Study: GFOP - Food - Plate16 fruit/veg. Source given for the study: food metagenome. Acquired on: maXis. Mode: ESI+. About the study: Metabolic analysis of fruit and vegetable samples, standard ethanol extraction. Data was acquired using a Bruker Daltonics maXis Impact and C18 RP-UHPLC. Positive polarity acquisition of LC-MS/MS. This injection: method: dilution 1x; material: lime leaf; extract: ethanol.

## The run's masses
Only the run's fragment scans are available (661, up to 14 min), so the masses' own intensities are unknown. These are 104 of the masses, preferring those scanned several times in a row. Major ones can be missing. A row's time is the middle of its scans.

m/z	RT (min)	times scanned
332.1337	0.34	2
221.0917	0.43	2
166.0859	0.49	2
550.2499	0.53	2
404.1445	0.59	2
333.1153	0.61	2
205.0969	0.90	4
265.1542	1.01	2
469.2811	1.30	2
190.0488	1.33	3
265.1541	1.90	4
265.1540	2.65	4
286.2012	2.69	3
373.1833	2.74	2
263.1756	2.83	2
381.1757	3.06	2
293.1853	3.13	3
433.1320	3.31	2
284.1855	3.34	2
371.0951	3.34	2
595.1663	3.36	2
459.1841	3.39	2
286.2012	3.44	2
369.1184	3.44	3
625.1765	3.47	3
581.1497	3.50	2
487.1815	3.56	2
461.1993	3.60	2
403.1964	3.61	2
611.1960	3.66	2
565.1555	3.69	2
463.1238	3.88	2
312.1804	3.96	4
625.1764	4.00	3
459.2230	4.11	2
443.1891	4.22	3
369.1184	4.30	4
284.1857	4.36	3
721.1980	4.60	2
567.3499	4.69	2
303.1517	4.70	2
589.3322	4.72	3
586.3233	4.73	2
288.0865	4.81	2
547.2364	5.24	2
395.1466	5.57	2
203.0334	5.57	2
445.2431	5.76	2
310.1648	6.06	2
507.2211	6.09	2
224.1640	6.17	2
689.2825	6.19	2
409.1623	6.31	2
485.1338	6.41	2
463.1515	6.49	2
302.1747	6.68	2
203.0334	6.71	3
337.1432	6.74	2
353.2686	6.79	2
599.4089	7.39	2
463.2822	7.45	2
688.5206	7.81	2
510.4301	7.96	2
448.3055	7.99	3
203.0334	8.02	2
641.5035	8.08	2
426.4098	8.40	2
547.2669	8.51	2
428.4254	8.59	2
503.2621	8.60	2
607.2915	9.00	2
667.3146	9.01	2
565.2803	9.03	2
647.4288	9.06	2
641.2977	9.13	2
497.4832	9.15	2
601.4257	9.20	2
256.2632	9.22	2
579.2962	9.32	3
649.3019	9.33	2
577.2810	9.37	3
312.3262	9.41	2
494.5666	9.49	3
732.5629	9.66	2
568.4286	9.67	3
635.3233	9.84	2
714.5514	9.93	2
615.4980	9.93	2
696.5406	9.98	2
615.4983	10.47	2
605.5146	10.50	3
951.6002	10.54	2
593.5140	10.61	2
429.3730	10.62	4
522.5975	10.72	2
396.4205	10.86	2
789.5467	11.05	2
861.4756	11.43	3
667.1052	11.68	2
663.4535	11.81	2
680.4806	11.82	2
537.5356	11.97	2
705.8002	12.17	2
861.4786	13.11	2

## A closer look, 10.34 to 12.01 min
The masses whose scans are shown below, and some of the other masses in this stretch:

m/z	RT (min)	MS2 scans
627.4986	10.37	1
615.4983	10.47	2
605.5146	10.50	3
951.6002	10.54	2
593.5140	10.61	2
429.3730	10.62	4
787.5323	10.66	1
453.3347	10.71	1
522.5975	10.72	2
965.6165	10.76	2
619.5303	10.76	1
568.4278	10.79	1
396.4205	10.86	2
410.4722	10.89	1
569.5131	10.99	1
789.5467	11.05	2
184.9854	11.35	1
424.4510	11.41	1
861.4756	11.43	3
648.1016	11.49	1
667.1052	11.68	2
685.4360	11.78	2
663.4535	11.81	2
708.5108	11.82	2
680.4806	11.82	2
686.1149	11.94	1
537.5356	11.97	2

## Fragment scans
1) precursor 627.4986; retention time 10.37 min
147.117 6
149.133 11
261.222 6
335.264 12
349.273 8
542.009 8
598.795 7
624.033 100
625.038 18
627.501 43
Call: Tentative composition C38H68NaO5+. Another ion of the same compound would help confirm this. Some main peaks are unassigned, so the spectrum may be mixed.

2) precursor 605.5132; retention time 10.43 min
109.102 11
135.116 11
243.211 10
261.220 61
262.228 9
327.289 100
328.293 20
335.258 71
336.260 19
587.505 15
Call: Likely formula C38H68O5 ([M+H]+, ion C38H69O5+). Likely class: Glycerolipids.
Assigned peaks:
m/z 135.116 C10H15+
m/z 243.211 C18H27+
m/z 261.220 C18H29O+
m/z 327.289 C20H39O3+
m/z 335.258 C21H35O3+
m/z 587.505 C38H67O4+ (loss of H2O)

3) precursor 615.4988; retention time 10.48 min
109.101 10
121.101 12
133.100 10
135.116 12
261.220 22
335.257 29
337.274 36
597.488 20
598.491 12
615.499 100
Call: Tentative composition C39H67O5+.
Assigned peaks:
m/z 109.101 C8H13+
m/z 121.101 C9H13+
m/z 133.100 C10H13+
m/z 135.116 C10H15+
m/z 261.220 C18H29O+
m/z 335.257 C21H35O3+
m/z 337.274 C21H37O3+
m/z 597.488 C39H65O4+ (loss of H2O)
m/z 598.491 C39H66O4+•
m/z 615.499 C39H67O5+ (precursor)

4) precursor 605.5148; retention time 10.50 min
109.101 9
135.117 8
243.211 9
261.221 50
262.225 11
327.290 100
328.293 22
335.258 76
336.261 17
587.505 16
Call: Likely formula C38H68O5 ([M+H]+, ion C38H69O5+). Likely class: Glycerolipids.
Assigned peaks:
m/z 109.101 C8H13+
m/z 135.117 C10H15+
m/z 243.211 C18H27+
m/z 261.221 C18H29O+
m/z 327.290 C20H39O3+
m/z 335.258 C21H35O3+
m/z 587.505 C38H67O4+ (loss of H2O)

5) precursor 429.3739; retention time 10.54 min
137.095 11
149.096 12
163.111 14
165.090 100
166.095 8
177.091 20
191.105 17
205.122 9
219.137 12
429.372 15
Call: Ion formula C29H49O2+; adduct and structure open. Likely class: Prenol lipids.
Candidates, with the chance of each:
Cc1c(C)c2c(c(C)c1O)C=CC(C)(CCCC(C)CCCC(C)CCCC(C)C)O2 as [M+H]+, p=0.12
Tocopherylquinone, CC1=C(C)C(=O)C(CCC(C)(O)CCCC(C)CCCC(C)CCCC(C)C)=C(C)C1=O as [M+H-H2O]+, p=0.09
Cc1c(C)c2c(c(C)c1O)CCC(C)(CCCC(C)CCCC(C)CCCC(C)(C)O)O2 as [M+H-H2O]+, p=0.04
13-hydroxy-alpha-tocopherol, Cc1c(C)c2c(c(C)c1O)CCC(C)(CCCC(C)CCCC(C)CCCC(C)CO)O2 as [M+H-H2O]+, p=0.03
not listed, p=0.72
Assigned peaks:
m/z 137.095 C9H13O+
m/z 149.096 C10H13O+
m/z 163.111 C11H15O+
m/z 165.090 C10H13O2+
m/z 177.091 C11H13O2+
m/z 205.122 C13H17O2+
m/z 219.137 C14H19O2+
m/z 429.372 C29H49O2+ (precursor)

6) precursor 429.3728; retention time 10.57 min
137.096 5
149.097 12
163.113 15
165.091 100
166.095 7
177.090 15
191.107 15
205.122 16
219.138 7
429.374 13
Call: Ion formula C29H49O2+; adduct and structure open. Likely class: Prenol lipids.
Candidates, with the chance of each:
Cc1c(C)c2c(c(C)c1O)C=CC(C)(CCCC(C)CCCC(C)CCCC(C)C)O2 as [M+H]+, p=0.12
Tocopherylquinone, CC1=C(C)C(=O)C(CCC(C)(O)CCCC(C)CCCC(C)CCCC(C)C)=C(C)C1=O as [M+H-H2O]+, p=0.09
Cc1c(C)c2c(c(C)c1O)CCC(C)(CCCC(C)CCCC(C)CCCC(C)(C)O)O2 as [M+H-H2O]+, p=0.04
13-hydroxy-alpha-tocopherol, Cc1c(C)c2c(c(C)c1O)CCC(C)(CCCC(C)CCCC(C)CCCC(C)CO)O2 as [M+H-H2O]+, p=0.03
not listed, p=0.72
Assigned peaks:
m/z 137.096 C9H13O+
m/z 165.091 C10H13O2+
m/z 191.107 C12H15O2+
m/z 205.122 C13H17O2+
m/z 219.138 C14H19O2+
m/z 429.374 C29H49O2+ (precursor)

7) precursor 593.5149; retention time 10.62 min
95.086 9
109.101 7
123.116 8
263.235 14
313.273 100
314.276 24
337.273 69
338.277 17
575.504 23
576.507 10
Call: Likely formula C37H68O5 ([M+H]+, ion C37H69O5+). Likely class: Glycerolipids.
Assigned peaks:
m/z 95.086 C7H11+
m/z 109.101 C8H13+
m/z 123.116 C9H15+
m/z 263.235 C18H31O+
m/z 313.273 C19H37O3+
m/z 337.273 C21H37O3+
m/z 575.504 C37H67O4+ (loss of H2O)

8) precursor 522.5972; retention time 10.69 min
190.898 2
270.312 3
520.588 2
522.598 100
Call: Ion formula C36H76N+; adduct and structure open.

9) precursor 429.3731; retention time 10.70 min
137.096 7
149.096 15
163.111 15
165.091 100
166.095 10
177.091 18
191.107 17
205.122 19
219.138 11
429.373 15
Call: Ion formula C29H49O2+; adduct and structure open. Likely class: Prenol lipids.
Assigned peaks:
m/z 137.096 C9H13O+
m/z 149.096 C10H13O+
m/z 163.111 C11H15O+
m/z 165.091 C10H13O2+
m/z 177.091 C11H13O2+
m/z 191.107 C12H15O2+
m/z 205.122 C13H17O2+
m/z 219.138 C14H19O2+
m/z 429.373 C29H49O2+ (precursor)

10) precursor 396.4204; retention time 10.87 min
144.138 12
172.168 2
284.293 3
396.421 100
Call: Ion formula C26H54NO+; adduct and structure open.
Assigned peaks:
m/z 144.138 C8H18NO+
m/z 172.168 C10H22NO+
m/z 284.293 C18H38NO+ (loss of C8H16)
m/z 396.421 C26H54NO+ (precursor)

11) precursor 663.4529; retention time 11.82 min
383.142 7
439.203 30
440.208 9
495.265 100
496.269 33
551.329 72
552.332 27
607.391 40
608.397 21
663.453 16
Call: [M+H]+ of Tris(2,4-di-tert-butylphenyl)phosphate (C42H63O4P); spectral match. CC(C)(C)c1ccc(OP(=O)(Oc2ccc(C(C)(C)C)cc2C(C)(C)C)Oc2ccc(C(C)(C)C)cc2C(C)(C)C)c(C(C)(C)C)c1. Compound class: Organic acids and derivatives > Organic phosphoric acids and derivatives.
Assigned peaks:
m/z 383.142 C22H24O4P+
m/z 439.203 C26H32O4P+
m/z 495.265 C30H40O4P+ (loss of C12H24)
m/z 551.329 C34H48O4P+ (loss of C8H16)
m/z 607.391 C38H56O4P+ (loss of C4H8)
m/z 608.397 C38H57O4P+•
m/z 663.453 C42H64O4P+ (precursor)

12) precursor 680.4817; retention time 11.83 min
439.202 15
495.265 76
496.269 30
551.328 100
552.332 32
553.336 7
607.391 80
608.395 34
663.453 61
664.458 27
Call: Elutes with scan 11, and together they fit one molecule, C42H63O4P, as [M+H]+ there and [M+NH4]+ here. [M+NH4]+ of C42H63O4P, probably Tris(2,4-di-tert-butylphenyl)phosphate, CC(C)(C)c1ccc(OP(=O)(Oc2ccc(C(C)(C)C)cc2C(C)(C)C)Oc2ccc(C(C)(C)C)cc2C(C)(C)C)c(C(C)(C)C)c1. Likely class: Organic phosphoric acids and derivatives.
Candidates for C42H63O4P [M+NH4]+, with the chance of each:
Tris(2,4-di-tert-butylphenyl)phosphate, CC(C)(C)c1ccc(OP(=O)(Oc2ccc(C(C)(C)C)cc2C(C)(C)C)Oc2ccc(C(C)(C)C)cc2C(C)(C)C)c(C(C)(C)C)c1, p=0.80
not listed, p=0.20
Assigned peaks:
m/z 439.202 C26H32O4P+
m/z 495.265 C30H40O4P+ (loss of C12H27N)
m/z 551.328 C34H48O4P+ (loss of C8H19N)
m/z 607.391 C38H56O4P+ (loss of C4H11N)
m/z 663.453 C42H64O4P+ (loss of NH3)

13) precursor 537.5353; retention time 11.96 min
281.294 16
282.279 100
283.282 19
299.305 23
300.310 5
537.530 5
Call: [M+H]+ of C34H68N2O2; a weak lead is N-[2-(hexadecanoylamino)ethyl]hexadecanamide, CCCCCCCCCCCCCCCC(=O)NCCNC(=O)CCCCCCCCCCCCCCC or something close to it. Likely class: Fatty Acyls.
Assigned peaks:
m/z 281.294 C18H37N2+
m/z 282.279 C18H36NO+
m/z 299.305 C18H39N2O+
m/z 537.530 C34H69N2O2+ (precursor)

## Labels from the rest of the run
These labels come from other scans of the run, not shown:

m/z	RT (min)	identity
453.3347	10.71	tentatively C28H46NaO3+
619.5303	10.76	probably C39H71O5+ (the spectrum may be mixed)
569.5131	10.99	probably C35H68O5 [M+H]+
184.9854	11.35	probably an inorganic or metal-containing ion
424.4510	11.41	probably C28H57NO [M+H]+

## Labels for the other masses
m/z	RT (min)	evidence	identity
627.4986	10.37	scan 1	tentatively C38H68NaO5+ (the spectrum may be mixed)
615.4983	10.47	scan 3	tentatively C39H67O5+
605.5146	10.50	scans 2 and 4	probably C38H68O5 [M+H]+
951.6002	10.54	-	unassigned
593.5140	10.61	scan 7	probably C37H68O5 [M+H]+
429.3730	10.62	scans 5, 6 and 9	C29H49O2+
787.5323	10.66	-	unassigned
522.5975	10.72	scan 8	probably C36H76N+
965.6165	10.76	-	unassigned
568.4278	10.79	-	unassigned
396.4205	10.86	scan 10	C26H54NO+
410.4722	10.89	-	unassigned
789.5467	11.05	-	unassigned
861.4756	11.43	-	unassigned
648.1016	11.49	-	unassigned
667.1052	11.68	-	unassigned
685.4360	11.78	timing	probably [M+Na]+ of the molecule that gives 663.4535 (putatively Tris(2,4-di-tert-butylphenyl)phosphate), usually a lab contaminant
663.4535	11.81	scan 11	putatively Tris(2,4-di-tert-butylphenyl)phosphate, C42H63O4P [M+H]+, usually a lab contaminant
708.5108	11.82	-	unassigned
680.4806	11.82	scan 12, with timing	probably [M+NH4]+ of the molecule that gives 663.4535 (putatively Tris(2,4-di-tert-butylphenyl)phosphate), usually a lab contaminant
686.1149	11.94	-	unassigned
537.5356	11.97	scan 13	tentatively N-[2-(hexadecanoylamino)ethyl]hexadecanamide or an isomer, C34H68N2O2 [M+H]+, usually a lab contaminant

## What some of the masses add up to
- At 11.81 min, 3 masses probably come from one molecule, putatively Tris(2,4-di-tert-butylphenyl)phosphate (C42H63O4P), usually a lab contaminant: 663.4535 [M+H]+, 685.4360 [M+Na]+ and 680.4806 [M+NH4]+.